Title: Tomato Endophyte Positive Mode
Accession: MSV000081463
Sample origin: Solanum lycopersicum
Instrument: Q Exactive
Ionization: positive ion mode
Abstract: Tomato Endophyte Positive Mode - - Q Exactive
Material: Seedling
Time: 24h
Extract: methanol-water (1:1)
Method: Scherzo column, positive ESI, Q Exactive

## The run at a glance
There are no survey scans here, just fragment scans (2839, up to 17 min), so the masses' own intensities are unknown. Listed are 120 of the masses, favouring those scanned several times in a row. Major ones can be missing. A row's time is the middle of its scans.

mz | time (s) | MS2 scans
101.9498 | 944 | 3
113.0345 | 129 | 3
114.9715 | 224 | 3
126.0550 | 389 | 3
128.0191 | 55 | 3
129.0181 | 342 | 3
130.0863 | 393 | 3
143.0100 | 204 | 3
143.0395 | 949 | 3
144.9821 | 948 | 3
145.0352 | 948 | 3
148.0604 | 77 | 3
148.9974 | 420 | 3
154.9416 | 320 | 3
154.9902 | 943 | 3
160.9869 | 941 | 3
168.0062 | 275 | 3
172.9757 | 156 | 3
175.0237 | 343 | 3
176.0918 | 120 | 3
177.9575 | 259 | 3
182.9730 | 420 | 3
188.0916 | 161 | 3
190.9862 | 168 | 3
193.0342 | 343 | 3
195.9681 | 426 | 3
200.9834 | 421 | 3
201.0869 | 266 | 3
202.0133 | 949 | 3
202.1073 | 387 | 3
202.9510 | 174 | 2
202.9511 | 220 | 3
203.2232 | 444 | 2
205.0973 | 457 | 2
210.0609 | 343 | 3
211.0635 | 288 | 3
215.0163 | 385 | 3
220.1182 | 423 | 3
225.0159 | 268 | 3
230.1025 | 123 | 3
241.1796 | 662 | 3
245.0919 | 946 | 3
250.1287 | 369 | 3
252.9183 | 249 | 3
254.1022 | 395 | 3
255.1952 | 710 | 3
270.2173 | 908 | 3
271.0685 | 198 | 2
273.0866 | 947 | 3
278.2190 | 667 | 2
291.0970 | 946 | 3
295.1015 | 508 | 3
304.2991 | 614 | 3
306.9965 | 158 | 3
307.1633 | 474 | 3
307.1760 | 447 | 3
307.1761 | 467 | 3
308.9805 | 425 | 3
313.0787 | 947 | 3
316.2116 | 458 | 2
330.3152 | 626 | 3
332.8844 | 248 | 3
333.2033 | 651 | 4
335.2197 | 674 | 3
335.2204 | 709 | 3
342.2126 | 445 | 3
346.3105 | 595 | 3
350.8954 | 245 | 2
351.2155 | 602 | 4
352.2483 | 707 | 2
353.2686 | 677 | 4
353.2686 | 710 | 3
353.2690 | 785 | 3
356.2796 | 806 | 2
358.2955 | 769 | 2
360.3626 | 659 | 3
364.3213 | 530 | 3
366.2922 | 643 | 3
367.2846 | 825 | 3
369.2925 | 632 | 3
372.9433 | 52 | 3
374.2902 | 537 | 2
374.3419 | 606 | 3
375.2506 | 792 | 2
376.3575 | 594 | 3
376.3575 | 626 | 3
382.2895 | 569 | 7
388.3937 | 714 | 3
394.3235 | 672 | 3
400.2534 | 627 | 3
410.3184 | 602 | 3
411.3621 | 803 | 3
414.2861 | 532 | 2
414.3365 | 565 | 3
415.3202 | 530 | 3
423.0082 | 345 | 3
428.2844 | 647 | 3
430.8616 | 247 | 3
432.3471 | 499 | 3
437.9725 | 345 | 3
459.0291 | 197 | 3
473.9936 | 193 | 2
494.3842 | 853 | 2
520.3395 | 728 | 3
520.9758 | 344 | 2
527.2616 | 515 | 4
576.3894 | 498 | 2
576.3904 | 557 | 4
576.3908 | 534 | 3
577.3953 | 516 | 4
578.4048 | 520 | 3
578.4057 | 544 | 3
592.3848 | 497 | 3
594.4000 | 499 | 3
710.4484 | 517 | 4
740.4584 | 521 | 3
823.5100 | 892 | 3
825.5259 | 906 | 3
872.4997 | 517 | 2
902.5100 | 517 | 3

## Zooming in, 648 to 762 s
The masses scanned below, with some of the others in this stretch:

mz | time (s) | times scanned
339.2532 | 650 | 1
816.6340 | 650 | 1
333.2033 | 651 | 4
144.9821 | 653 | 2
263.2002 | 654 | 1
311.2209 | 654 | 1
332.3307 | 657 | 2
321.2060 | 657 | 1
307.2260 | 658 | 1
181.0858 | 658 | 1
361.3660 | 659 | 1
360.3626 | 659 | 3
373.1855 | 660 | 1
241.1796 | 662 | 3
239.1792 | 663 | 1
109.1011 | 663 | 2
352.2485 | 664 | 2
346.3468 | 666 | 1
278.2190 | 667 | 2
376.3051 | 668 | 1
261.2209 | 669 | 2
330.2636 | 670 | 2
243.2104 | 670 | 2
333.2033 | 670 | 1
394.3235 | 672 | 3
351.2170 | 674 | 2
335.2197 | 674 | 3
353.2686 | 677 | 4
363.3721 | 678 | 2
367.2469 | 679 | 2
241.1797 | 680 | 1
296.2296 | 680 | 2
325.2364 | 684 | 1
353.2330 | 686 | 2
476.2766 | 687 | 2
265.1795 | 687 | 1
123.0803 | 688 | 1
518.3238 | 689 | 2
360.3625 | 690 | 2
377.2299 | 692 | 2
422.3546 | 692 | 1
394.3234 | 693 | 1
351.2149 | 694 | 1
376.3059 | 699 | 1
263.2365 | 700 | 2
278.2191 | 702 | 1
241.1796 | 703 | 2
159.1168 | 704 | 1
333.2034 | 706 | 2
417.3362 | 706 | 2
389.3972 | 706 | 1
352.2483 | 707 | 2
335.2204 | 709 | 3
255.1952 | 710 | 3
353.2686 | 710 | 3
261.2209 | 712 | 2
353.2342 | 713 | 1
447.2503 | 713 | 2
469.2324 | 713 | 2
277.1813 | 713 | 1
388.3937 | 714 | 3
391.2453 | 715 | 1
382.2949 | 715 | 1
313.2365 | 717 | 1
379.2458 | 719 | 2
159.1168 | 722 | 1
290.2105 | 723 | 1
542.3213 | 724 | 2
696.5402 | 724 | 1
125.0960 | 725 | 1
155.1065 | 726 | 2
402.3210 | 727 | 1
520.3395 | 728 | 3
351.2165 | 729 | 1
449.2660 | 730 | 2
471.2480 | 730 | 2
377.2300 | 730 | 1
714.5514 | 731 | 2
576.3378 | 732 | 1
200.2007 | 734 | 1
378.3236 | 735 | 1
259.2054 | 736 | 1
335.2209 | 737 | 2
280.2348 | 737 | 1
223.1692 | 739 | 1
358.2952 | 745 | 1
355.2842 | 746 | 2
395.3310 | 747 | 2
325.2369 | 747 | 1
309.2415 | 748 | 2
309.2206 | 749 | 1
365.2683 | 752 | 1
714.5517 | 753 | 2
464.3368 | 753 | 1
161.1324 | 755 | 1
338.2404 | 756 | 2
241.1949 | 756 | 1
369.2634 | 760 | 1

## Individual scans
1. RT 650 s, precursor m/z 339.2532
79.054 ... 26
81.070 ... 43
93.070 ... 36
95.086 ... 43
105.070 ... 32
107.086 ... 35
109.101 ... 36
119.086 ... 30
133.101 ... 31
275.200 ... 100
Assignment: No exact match. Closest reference: FA 18:2;O3 ([M+H-H2O]+ 311.2217), shifted by +28.0313 (+C2H4). 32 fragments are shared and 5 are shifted. Ion formula C20H35O4+. Probably C2H4 more (chain two carbons longer, or two methyls); the site is not known. Treat the relationship as a lead only.
Peak assignments: 79.054: C6H7+; 81.070: C6H9+; 93.070: C7H9+; 95.086: C7H11+; 105.070: C8H9+; 107.086: C8H11+; 109.101: C8H13+; 119.086: C9H11+; 133.101: C10H13+; 275.200: C18H27O2+

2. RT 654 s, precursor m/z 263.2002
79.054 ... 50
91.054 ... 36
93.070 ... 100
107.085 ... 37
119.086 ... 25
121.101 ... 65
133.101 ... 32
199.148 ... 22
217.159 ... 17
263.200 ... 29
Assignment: The ion is C17H27O2+.
Peak assignments: 79.054: C6H7+ (C11H20O2 lost); 91.054: C7H7+ (C10H20O2 lost); 93.070: C7H9+ (C10H18O2 lost); 107.085: C8H11+ (C9H16O2 lost); 119.086: C9H11+ (C8H16O2 lost); 121.101: C9H13+ (C8H14O2 lost); 133.101: C10H13+ (C7H14O2 lost); 199.148: C15H19+; 217.159: C15H21O+ (C2H6O lost); 263.200: precursor

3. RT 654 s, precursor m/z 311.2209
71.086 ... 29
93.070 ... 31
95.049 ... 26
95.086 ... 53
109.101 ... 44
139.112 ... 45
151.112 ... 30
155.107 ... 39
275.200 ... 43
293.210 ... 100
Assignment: The ion is C18H31O4+.
Peak assignments: 71.086: C5H11+; 93.070: C7H9+; 95.049: C6H7O+; 95.086: C7H11+; 109.101: C8H13+; 139.112: C9H15O+ (C9H16O3 lost); 151.112: C10H15O+ (C8H16O3 lost); 155.107: C9H15O2+ (C9H16O2 lost); 275.200: C18H27O2+ (2 H2O lost); 293.210: C18H29O3+ (H2O lost)

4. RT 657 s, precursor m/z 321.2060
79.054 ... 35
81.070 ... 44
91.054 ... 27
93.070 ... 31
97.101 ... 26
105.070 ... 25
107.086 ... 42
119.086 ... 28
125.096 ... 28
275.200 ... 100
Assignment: The ion is C19H29O4+.
Peak assignments: 79.054: C6H7+; 81.070: C6H9+; 91.054: C7H7+; 93.070: C7H9+; 97.101: C7H13+; 105.070: C8H9+; 107.086: C8H11+; 119.086: C9H11+; 125.096: C8H13O+ (C11H16O3 lost); 275.200: C18H27O2+ (CH2O2 lost)

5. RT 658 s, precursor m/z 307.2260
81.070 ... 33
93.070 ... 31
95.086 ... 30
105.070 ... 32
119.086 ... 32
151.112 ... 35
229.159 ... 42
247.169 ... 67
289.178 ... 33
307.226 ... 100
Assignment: Best ion formula, uncertain: C19H31O3+.
Peak assignments: 81.070: C6H9+; 93.070: C7H9+; 95.086: C7H11+; 105.070: C8H9+; 119.086: C9H11+ (C10H20O3 lost); 151.112: C10H15O+ (C9H16O2 lost); 229.159: C16H21O+; 247.169: C16H23O2+ (C3H8O lost); 307.226: precursor

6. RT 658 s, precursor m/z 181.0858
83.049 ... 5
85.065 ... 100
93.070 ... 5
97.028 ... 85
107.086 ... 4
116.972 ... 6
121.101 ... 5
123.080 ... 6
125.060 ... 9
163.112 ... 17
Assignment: The ion is C10H13O3+.
Peak assignments: 83.049: C5H7O+ (C5H6O2 lost); 85.065: C5H9O+ (C5H4O2 lost); 93.070: C7H9+ (C3H4O3 lost); 97.028: C5H5O2+ (C5H8O lost); 107.086: C8H11+ (C2H2O3 lost); 123.080: C8H11O+ (C2H2O2 lost); 125.060: C7H9O2+ (C3H4O lost)

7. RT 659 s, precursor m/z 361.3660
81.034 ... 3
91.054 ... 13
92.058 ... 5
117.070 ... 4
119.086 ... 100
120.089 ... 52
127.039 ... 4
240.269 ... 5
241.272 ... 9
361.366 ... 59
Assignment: Best ion formula, uncertain: C25H46N+. What was isolated is the M+1 isotope of that ion.

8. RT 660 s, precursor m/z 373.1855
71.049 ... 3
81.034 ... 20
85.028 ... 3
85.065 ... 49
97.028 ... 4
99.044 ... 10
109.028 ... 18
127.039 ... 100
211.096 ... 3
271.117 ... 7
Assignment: The ion is C18H29O8+.
Peak assignments: 81.034: C5H5O+; 85.065: C5H9O+; 99.044: C5H7O2+; 109.028: C6H5O2+; 127.039: C6H7O3+; 271.117: C13H19O6+ (C5H10O2 lost)

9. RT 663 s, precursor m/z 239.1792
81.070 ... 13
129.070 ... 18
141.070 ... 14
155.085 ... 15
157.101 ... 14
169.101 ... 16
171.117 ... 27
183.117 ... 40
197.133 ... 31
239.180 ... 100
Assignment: The ion is C18H23+.
Peak assignments: 81.070: C6H9+ (C12H14 lost); 129.070: C10H9+ (C8H14 lost); 141.070: C11H9+ (C7H14 lost); 155.085: C12H11+ (C6H12 lost); 157.101: C12H13+ (C6H10 lost); 169.101: C13H13+ (C5H10 lost); 171.117: C13H15+ (C5H8 lost); 183.117: C14H15+ (C4H8 lost); 197.133: C15H17+ (C3H6 lost); 239.180: precursor

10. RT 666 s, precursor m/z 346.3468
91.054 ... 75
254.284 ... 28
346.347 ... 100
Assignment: The ion is C24H44N+.
Structure candidates, most likely first: benzyl-dimethyl-pentadecylazanium, CCCCCCCCCCCCCCC[N+](C)(C)Cc1ccccc1 as [M]+, p=0.39; N-benzylheptadecan-1-amine, CCCCCCCCCCCCCCCCCNCc1ccccc1 as [M+H]+, p=0.10; N-benzyl-N-methylhexadecan-1-amine, CCCCCCCCCCCCCCCCN(C)Cc1ccccc1 as [M+H]+, p=0.03; other, p=0.48
Peak assignments: 91.054: C7H7+; 254.284: C17H36N+ (C7H8 lost); 346.347: precursor

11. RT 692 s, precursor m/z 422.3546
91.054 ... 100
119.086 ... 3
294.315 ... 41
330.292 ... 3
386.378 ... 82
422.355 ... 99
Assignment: The ion is C27H49ClN+.
Peak assignments: 91.054: C7H7+; 294.315: C20H40N+ (C7H9Cl lost); 386.378: C27H48N+ (HCl lost); 422.355: precursor

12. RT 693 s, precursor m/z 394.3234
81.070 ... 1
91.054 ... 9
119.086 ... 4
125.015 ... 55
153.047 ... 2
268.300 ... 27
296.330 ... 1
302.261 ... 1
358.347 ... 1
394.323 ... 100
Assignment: The ion is C25H45ClN+. Likely class: Benzene and substituted derivatives.
Peak assignments: 91.054: C7H7+; 119.086: C9H11+; 125.015: C7H6Cl+; 268.300: C18H38N+ (C7H7Cl lost); 394.323: precursor

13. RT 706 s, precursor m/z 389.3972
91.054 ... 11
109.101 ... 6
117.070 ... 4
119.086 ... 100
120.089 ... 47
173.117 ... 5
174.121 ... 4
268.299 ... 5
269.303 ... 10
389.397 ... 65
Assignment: Likely N-Benzyldimethylstearyl ammonium, CCCCCCCCCCCCCCCCCC[N+](C)(C)Cc1ccccc1 or a close isomer (C27H50N, [M]+). Likely class: Benzene and substituted derivatives. What was isolated is the M+1 isotope of that ion.

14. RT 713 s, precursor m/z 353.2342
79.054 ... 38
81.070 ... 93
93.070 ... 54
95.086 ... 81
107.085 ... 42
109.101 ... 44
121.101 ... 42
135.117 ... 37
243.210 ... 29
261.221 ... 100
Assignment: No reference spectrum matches. Formula candidates: C21H29N4O+ 0.74. The first would be C21H28N4O as [M+H]+. If C21H29N4O+: fragments: 243.210 C18H27+, 135.117 C10H15+, 121.101 C9H13+, 109.101 C8H13+, 107.085 C8H11+, 95.086 C7H11+, 93.070 C7H9+, 81.070 C6H9+, 79.054 C6H7+.

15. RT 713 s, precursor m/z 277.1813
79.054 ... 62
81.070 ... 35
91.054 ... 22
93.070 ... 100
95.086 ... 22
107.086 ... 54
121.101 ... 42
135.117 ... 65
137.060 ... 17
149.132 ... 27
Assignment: Best ion formula, uncertain: C17H25O3+.
Peak assignments: 79.054: C6H7+ (C11H18O3 lost); 81.070: C6H9+ (C11H16O3 lost); 91.054: C7H7+ (C10H18O3 lost); 93.070: C7H9+ (C10H16O3 lost); 95.086: C7H11+ (C10H14O3 lost); 107.086: C8H11+ (C9H14O3 lost); 121.101: C9H13+ (C8H12O3 lost); 135.117: C10H15+ (C7H10O3 lost); 137.060: C8H9O2+ (C9H16O lost); 149.132: C11H17+ (C6H8O3 lost)

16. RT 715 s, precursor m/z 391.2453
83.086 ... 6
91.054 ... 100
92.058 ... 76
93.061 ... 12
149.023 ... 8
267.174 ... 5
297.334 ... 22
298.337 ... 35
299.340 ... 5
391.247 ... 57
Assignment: Best ion formula, uncertain: C21H36NaO5+. This scan alone may not settle the call.

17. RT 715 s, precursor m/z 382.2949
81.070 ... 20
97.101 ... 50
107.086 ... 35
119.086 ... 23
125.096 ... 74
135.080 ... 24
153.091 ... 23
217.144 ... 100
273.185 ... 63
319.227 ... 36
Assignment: C22H40NO4+; most likely C22H36O4 as [M+NH4]+. No structure assigned.
Peak assignments: 81.070: C6H9+; 97.101: C7H13+; 107.086: C8H11+; 119.086: C9H11+; 125.096: C8H13O+; 135.080: C9H11O+; 153.091: C9H13O2+; 217.144: C11H21O4+ (C11H19N lost); 319.227: C20H31O3+

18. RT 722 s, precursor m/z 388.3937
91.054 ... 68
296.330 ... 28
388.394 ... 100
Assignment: N-Benzyldimethylstearyl ammonium, CCCCCCCCCCCCCCCCCC[N+](C)(C)Cc1ccccc1 or a close isomer (C27H50N, [M]+).
Peak assignments: 91.054: C7H7+; 296.330: C20H42N+ (C7H8 lost); 388.394: precursor

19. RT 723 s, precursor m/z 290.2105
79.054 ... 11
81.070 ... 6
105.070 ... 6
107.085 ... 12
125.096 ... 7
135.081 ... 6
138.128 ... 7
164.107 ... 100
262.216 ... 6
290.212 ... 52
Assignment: Best ion formula, uncertain: C18H28NO2+.
Peak assignments: 79.054: C6H7+; 81.070: C6H9+; 105.070: C8H9+ (C10H19NO2 lost); 107.085: C8H11+ (C10H17NO2 lost); 125.096: C8H13O+ (C10H15NO lost); 135.081: C9H11O+ (C9H17NO lost); 138.128: C9H16N+ (C9H12O2 lost); 164.107: C10H14NO+ (C8H14O lost); 262.216: C17H28NO+ (CO lost); 290.212: precursor

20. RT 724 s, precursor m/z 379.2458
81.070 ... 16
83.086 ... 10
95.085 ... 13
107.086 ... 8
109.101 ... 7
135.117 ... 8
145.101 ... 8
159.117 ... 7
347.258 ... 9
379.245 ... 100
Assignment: C20H36NaO5+; most likely C20H36O5 as [M+Na]+. No structure assigned. This scan alone may not settle the call.
Peak assignments: 81.070: C6H9+; 83.086: C6H11+; 95.085: C7H11+; 107.086: C8H11+; 109.101: C8H13+; 135.117: C10H15+; 145.101: C11H13+; 159.117: C12H15+; 379.245: precursor

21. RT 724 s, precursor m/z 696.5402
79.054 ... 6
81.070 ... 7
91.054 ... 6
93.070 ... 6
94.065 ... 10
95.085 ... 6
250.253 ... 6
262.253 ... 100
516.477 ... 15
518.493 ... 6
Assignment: Tentatively the lipid HexCer 34:3;O2 (C40H73NO8, [M+H]+).
Peak assignments: 79.054: C6H7+; 81.070: C6H9+; 91.054: C7H7+; 93.070: C7H9+; 94.065: C6H8N+; 95.085: C7H11+; 250.253: C17H32N+; 262.253: C18H32N+; 516.477: C34H62NO2+ (C6H12O6 lost); 518.493: C34H64NO2+ (C6H10O6 lost)

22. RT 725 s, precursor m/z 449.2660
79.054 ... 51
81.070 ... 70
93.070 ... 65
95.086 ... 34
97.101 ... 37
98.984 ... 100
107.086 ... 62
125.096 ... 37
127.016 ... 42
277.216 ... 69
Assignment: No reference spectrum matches. Formula candidates: C22H42O7P+ 0.36. By mass alone: 125.096 C8H13O+, 107.086 C8H11+, 97.101 C7H13+, 95.086 C7H11+, 93.070 C7H9+, 81.070 C6H9+, 79.054 C6H7+.

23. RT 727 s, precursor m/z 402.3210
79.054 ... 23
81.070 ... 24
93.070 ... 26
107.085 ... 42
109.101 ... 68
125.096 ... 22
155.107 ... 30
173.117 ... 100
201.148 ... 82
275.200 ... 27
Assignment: Best ion formula, uncertain: C22H44NO5+.
Peak assignments: 79.054: C6H7+; 81.070: C6H9+; 93.070: C7H9+; 107.085: C8H11+; 109.101: C8H13+; 125.096: C8H13O+; 155.107: C9H15O2+; 173.117: C9H17O3+; 201.148: C11H21O3+

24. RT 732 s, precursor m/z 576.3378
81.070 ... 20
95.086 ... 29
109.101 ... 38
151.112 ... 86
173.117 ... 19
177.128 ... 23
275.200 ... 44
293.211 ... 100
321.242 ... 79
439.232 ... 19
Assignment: Best ion formula, uncertain: C28H50NO11+. This ion alone may not settle the call.
Peak assignments: 81.070: C6H9+; 95.086: C7H11+; 109.101: C8H13+; 151.112: C10H15O+; 173.117: C9H17O3+; 177.128: C12H17O+; 275.200: C18H27O2+; 293.211: C18H29O3+; 321.242: C20H33O3+

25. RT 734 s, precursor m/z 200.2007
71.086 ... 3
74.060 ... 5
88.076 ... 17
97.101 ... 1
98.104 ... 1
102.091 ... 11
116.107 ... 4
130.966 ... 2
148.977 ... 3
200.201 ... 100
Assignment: Likely Dodecanamide, CCCCCCCCCCCC(N)=O or a close isomer (C12H25NO, [M+H]+).
Peak assignments: 71.086: C5H11+ (C7H15NO lost); 74.060: C3H8NO+ (C9H18 lost); 88.076: C4H10NO+ (C8H16 lost); 97.101: C7H13+ (C5H13NO lost); 102.091: C5H12NO+ (C7H14 lost); 116.107: C6H14NO+ (C6H12 lost); 200.201: precursor

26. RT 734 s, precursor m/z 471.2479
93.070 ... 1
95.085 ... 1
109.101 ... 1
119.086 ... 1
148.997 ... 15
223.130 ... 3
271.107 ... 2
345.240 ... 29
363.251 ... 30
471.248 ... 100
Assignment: Best ion formula, uncertain: C22H41NaO7P+. This ion alone may not settle the call.
Peak assignments: 148.997: C2H7NaO4P+; 223.130: C11H20NaO3+; 271.107: C11H21NaO4P+; 345.240: C20H34NaO3+ (C2H7O4P lost); 363.251: C20H36NaO4+ (C2H5O3P lost); 471.248: precursor

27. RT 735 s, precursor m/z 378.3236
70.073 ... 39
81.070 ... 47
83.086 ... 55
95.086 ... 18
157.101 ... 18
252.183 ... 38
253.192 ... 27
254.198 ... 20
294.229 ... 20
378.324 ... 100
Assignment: The ion is C28H41+. What was isolated is the M+1 isotope of that ion.

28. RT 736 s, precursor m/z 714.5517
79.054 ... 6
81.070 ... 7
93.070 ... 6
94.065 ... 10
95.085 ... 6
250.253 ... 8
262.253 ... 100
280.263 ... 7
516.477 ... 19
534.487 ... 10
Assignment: Tentatively the lipid HexCer 34:2;O3 (C40H75NO9, [M+H]+).
Peak assignments: 79.054: C6H7+; 81.070: C6H9+; 93.070: C7H9+; 94.065: C6H8N+; 95.085: C7H11+; 250.253: C17H32N+; 262.253: C18H32N+; 280.263: C18H34NO+; 516.477: C34H62NO2+ (C6H14O7 lost); 534.487: C34H64NO3+ (C6H12O6 lost)

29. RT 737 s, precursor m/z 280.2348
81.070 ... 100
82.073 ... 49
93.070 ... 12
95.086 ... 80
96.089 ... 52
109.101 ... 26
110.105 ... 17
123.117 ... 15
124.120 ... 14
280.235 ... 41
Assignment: Tentatively the lipid FA 18:2;O (C18H32O3, [M+H-H2O]+). What was isolated is the M+1 isotope of that ion.

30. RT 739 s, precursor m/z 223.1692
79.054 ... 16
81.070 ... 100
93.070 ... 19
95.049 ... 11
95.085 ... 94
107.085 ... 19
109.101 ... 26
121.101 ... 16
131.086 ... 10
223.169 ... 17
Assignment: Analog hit: FA 20:3 | [M+H]+ | delta -84.0939 | -C6H12. 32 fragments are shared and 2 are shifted. So [M+H]+ of C14H22O2. Likely change: C6H12 fewer (shorter chain). The scaffold is a hypothesis.
Peak assignments: 79.054: C6H7+ (C8H16O2 lost); 81.070: C6H9+ (C8H14O2 lost); 93.070: C7H9+ (C7H14O2 lost); 95.049: C6H7O+ (C8H16O lost); 95.085: C7H11+ (C7H12O2 lost); 107.085: C8H11+ (C6H12O2 lost); 109.101: C8H13+ (C6H10O2 lost); 121.101: C9H13+ (C5H10O2 lost); 223.169: precursor

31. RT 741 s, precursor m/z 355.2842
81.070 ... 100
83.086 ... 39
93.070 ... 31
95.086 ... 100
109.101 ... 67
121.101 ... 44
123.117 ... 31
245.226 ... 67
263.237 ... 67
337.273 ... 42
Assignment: C21H39O4+; most likely C21H38O4 as [M+H]+. No structure assigned.
Peak assignments: 81.070: C6H9+; 83.086: C6H11+; 93.070: C7H9+; 95.086: C7H11+; 109.101: C8H13+; 121.101: C9H13+; 123.117: C9H15+; 245.226: C18H29+; 263.237: C18H31O+ (C3H8O3 lost); 337.273: C21H37O3+ (H2O lost)

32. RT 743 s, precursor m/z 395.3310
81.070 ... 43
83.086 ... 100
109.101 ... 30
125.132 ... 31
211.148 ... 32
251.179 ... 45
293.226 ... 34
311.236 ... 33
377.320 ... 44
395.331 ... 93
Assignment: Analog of Ergosterol (CC(C)C(C)C=CC(C)C1CCC2C3=CC=C4CC(O)CCC4(C)C3CCC21C); mass difference -2.0157, -H2. (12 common, 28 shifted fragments) That gives C28H42O ([M+H]+). Probably two fewer hydrogens (one more ring or double bond); the site is not known. The formula is firmer than the structure.
Peak assignments: 81.070: C6H9+; 83.086: C6H11+; 109.101: C8H13+; 125.132: C9H17+; 211.148: C16H19+ (C12H24O lost); 251.179: C19H23+ (C9H20O lost); 293.226: C22H29+ (C6H14O lost); 311.236: C22H31O+ (C6H12 lost); 377.320: C28H41+ (H2O lost); 395.331: precursor

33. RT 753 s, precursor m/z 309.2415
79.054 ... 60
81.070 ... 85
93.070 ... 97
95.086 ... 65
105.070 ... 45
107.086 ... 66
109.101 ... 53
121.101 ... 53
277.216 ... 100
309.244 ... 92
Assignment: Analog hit: FA 18:1;O2 | [M+H-H2O]+ | delta +12.0000 | +C. (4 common, 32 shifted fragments) Ion formula C19H33O3+. The formula is firmer than the structure.
Peak assignments: 79.054: C6H7+; 81.070: C6H9+; 93.070: C7H9+; 95.086: C7H11+; 105.070: C8H9+; 107.086: C8H11+; 109.101: C8H13+; 121.101: C9H13+ (C10H20O3 lost); 309.244: precursor

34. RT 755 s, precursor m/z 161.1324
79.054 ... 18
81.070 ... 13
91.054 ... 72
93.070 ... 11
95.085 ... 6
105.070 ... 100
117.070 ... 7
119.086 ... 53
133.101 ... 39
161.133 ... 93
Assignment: The ion is C12H17+.
Peak assignments: 79.054: C6H7+ (C6H10 lost); 81.070: C6H9+ (C6H8 lost); 91.054: C7H7+ (C5H10 lost); 93.070: C7H9+ (C5H8 lost); 95.085: C7H11+ (C5H6 lost); 105.070: C8H9+ (C4H8 lost); 117.070: C9H9+ (C3H8 lost); 119.086: C9H11+ (C3H6 lost); 133.101: C10H13+ (C2H4 lost); 161.133: precursor

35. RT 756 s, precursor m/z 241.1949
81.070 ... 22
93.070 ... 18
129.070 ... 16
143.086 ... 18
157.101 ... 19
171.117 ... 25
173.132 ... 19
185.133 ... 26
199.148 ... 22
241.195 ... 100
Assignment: The ion is C18H25+.
Peak assignments: 81.070: C6H9+ (C12H16 lost); 93.070: C7H9+ (C11H16 lost); 129.070: C10H9+ (C8H16 lost); 143.086: C11H11+ (C7H14 lost); 157.101: C12H13+ (C6H12 lost); 171.117: C13H15+ (C5H10 lost); 173.132: C13H17+ (C5H8 lost); 185.133: C14H17+ (C4H8 lost); 199.148: C15H19+ (C3H6 lost); 241.195: precursor

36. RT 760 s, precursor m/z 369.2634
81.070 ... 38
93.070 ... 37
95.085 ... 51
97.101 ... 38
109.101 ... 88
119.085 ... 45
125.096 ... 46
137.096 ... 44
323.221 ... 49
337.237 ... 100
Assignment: The ion is C21H37O5+.
Peak assignments: 81.070: C6H9+; 93.070: C7H9+; 95.085: C7H11+; 97.101: C7H13+; 109.101: C8H13+; 119.085: C9H11+; 125.096: C8H13O+; 137.096: C9H13O+; 323.221: C19H31O4+ (C2H6O lost); 337.237: C20H33O4+ (CH4O lost)

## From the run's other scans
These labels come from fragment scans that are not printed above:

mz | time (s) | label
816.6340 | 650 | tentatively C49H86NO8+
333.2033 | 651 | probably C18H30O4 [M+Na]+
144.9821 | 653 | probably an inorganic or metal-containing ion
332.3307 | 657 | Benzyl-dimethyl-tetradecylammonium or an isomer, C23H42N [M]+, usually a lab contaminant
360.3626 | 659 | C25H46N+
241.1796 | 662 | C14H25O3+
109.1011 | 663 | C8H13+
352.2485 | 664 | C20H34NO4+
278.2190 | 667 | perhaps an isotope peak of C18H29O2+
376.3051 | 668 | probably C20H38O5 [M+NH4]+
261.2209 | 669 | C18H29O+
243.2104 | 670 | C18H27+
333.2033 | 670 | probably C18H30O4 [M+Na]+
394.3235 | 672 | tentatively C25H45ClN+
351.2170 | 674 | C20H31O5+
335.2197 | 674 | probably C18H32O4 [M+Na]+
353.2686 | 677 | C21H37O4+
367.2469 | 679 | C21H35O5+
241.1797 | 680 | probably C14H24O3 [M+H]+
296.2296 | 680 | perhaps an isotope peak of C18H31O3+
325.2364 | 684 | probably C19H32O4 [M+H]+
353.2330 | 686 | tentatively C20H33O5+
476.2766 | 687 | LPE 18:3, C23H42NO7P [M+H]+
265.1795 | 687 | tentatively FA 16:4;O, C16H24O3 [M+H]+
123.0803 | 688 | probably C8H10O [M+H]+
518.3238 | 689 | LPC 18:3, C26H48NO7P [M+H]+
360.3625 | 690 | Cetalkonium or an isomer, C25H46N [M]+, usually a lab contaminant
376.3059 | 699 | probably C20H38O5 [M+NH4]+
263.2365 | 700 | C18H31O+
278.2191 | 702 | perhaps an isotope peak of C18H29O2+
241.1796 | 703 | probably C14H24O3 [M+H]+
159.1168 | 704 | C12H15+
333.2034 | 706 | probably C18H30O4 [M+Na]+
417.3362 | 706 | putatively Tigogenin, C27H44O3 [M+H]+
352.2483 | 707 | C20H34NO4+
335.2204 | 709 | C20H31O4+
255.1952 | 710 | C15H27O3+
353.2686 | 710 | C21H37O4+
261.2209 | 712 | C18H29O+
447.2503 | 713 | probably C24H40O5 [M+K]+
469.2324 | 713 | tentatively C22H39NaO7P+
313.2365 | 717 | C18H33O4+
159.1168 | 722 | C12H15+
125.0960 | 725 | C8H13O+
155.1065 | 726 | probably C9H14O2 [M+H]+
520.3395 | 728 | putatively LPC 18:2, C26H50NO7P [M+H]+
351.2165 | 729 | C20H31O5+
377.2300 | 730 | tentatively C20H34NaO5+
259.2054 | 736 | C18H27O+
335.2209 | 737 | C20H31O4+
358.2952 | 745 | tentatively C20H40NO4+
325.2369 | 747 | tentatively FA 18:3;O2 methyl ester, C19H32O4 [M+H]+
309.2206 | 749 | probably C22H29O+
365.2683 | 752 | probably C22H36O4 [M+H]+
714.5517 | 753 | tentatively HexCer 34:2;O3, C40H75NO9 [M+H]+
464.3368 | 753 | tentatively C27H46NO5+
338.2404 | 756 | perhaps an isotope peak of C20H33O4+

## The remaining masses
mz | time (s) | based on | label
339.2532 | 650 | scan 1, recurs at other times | C20H35O4+ (perhaps background, or a peak's tail)
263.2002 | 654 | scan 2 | C17H27O2+
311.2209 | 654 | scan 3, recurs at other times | C18H31O4+ (perhaps background, or a peak's tail)
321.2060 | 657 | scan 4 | C19H29O4+
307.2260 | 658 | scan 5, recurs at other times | tentatively C19H31O3+ (perhaps background, or a peak's tail)
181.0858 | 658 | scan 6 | C10H13O3+
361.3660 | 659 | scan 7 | perhaps an isotope peak of C25H46N+
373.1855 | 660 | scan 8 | C18H29O8+
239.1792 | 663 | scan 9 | C18H23+
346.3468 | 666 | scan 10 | C24H44N+
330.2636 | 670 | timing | probably [M+NH4]+ of the molecule that gives 335.2197 (C18H32O4)
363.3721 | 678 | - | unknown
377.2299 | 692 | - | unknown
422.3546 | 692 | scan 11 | C27H49ClN+
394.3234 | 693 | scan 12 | C25H45ClN+
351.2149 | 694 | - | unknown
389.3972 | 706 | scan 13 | perhaps an isotope peak of C27H50N+
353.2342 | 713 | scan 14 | unknown
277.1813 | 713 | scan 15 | tentatively C17H25O3+
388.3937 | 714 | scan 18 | N-Benzyldimethylstearyl ammonium or an isomer, C27H50N [M]+, usually a lab contaminant
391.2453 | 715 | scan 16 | tentatively C21H36NaO5+
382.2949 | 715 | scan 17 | probably C22H36O4 [M+NH4]+
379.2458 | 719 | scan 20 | probably C20H36O5 [M+Na]+
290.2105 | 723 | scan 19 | tentatively C18H28NO2+
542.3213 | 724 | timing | probably [M+Na]+ of the molecule that gives 520.3395 (putatively LPC 18:2)
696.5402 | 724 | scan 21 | tentatively HexCer 34:3;O2, C40H73NO8 [M+H]+
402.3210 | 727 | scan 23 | tentatively C22H44NO5+
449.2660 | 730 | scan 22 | unknown
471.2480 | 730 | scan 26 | tentatively C22H41NaO7P+
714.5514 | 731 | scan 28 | tentatively HexCer 34:2;O3, C40H75NO9 [M+H]+
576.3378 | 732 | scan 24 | tentatively C28H50NO11+
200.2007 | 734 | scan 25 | likely Dodecanamide or an isomer, C12H25NO [M+H]+, usually a lab contaminant
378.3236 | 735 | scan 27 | perhaps an isotope peak of C28H41+
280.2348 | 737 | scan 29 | perhaps an isotope peak of C18H31O2+
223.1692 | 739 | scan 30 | probably C14H22O2 [M+H]+
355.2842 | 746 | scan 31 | probably C21H38O4 [M+H]+
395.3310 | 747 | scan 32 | probably C28H42O [M+H]+
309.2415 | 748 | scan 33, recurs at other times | C19H33O3+ (perhaps background, or a peak's tail)
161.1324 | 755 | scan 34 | C12H17+
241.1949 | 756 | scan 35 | C18H25+
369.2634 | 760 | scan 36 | C21H37O5+

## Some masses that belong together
- At 674 s, 2 masses probably come from one molecule, C18H32O4: 335.2197 [M+Na]+ and 330.2636 [M+NH4]+.
- At 728 s, 2 masses probably come from one molecule, putatively LPC 18:2 (C26H50NO7P): 520.3395 [M+H]+ and 542.3213 [M+Na]+.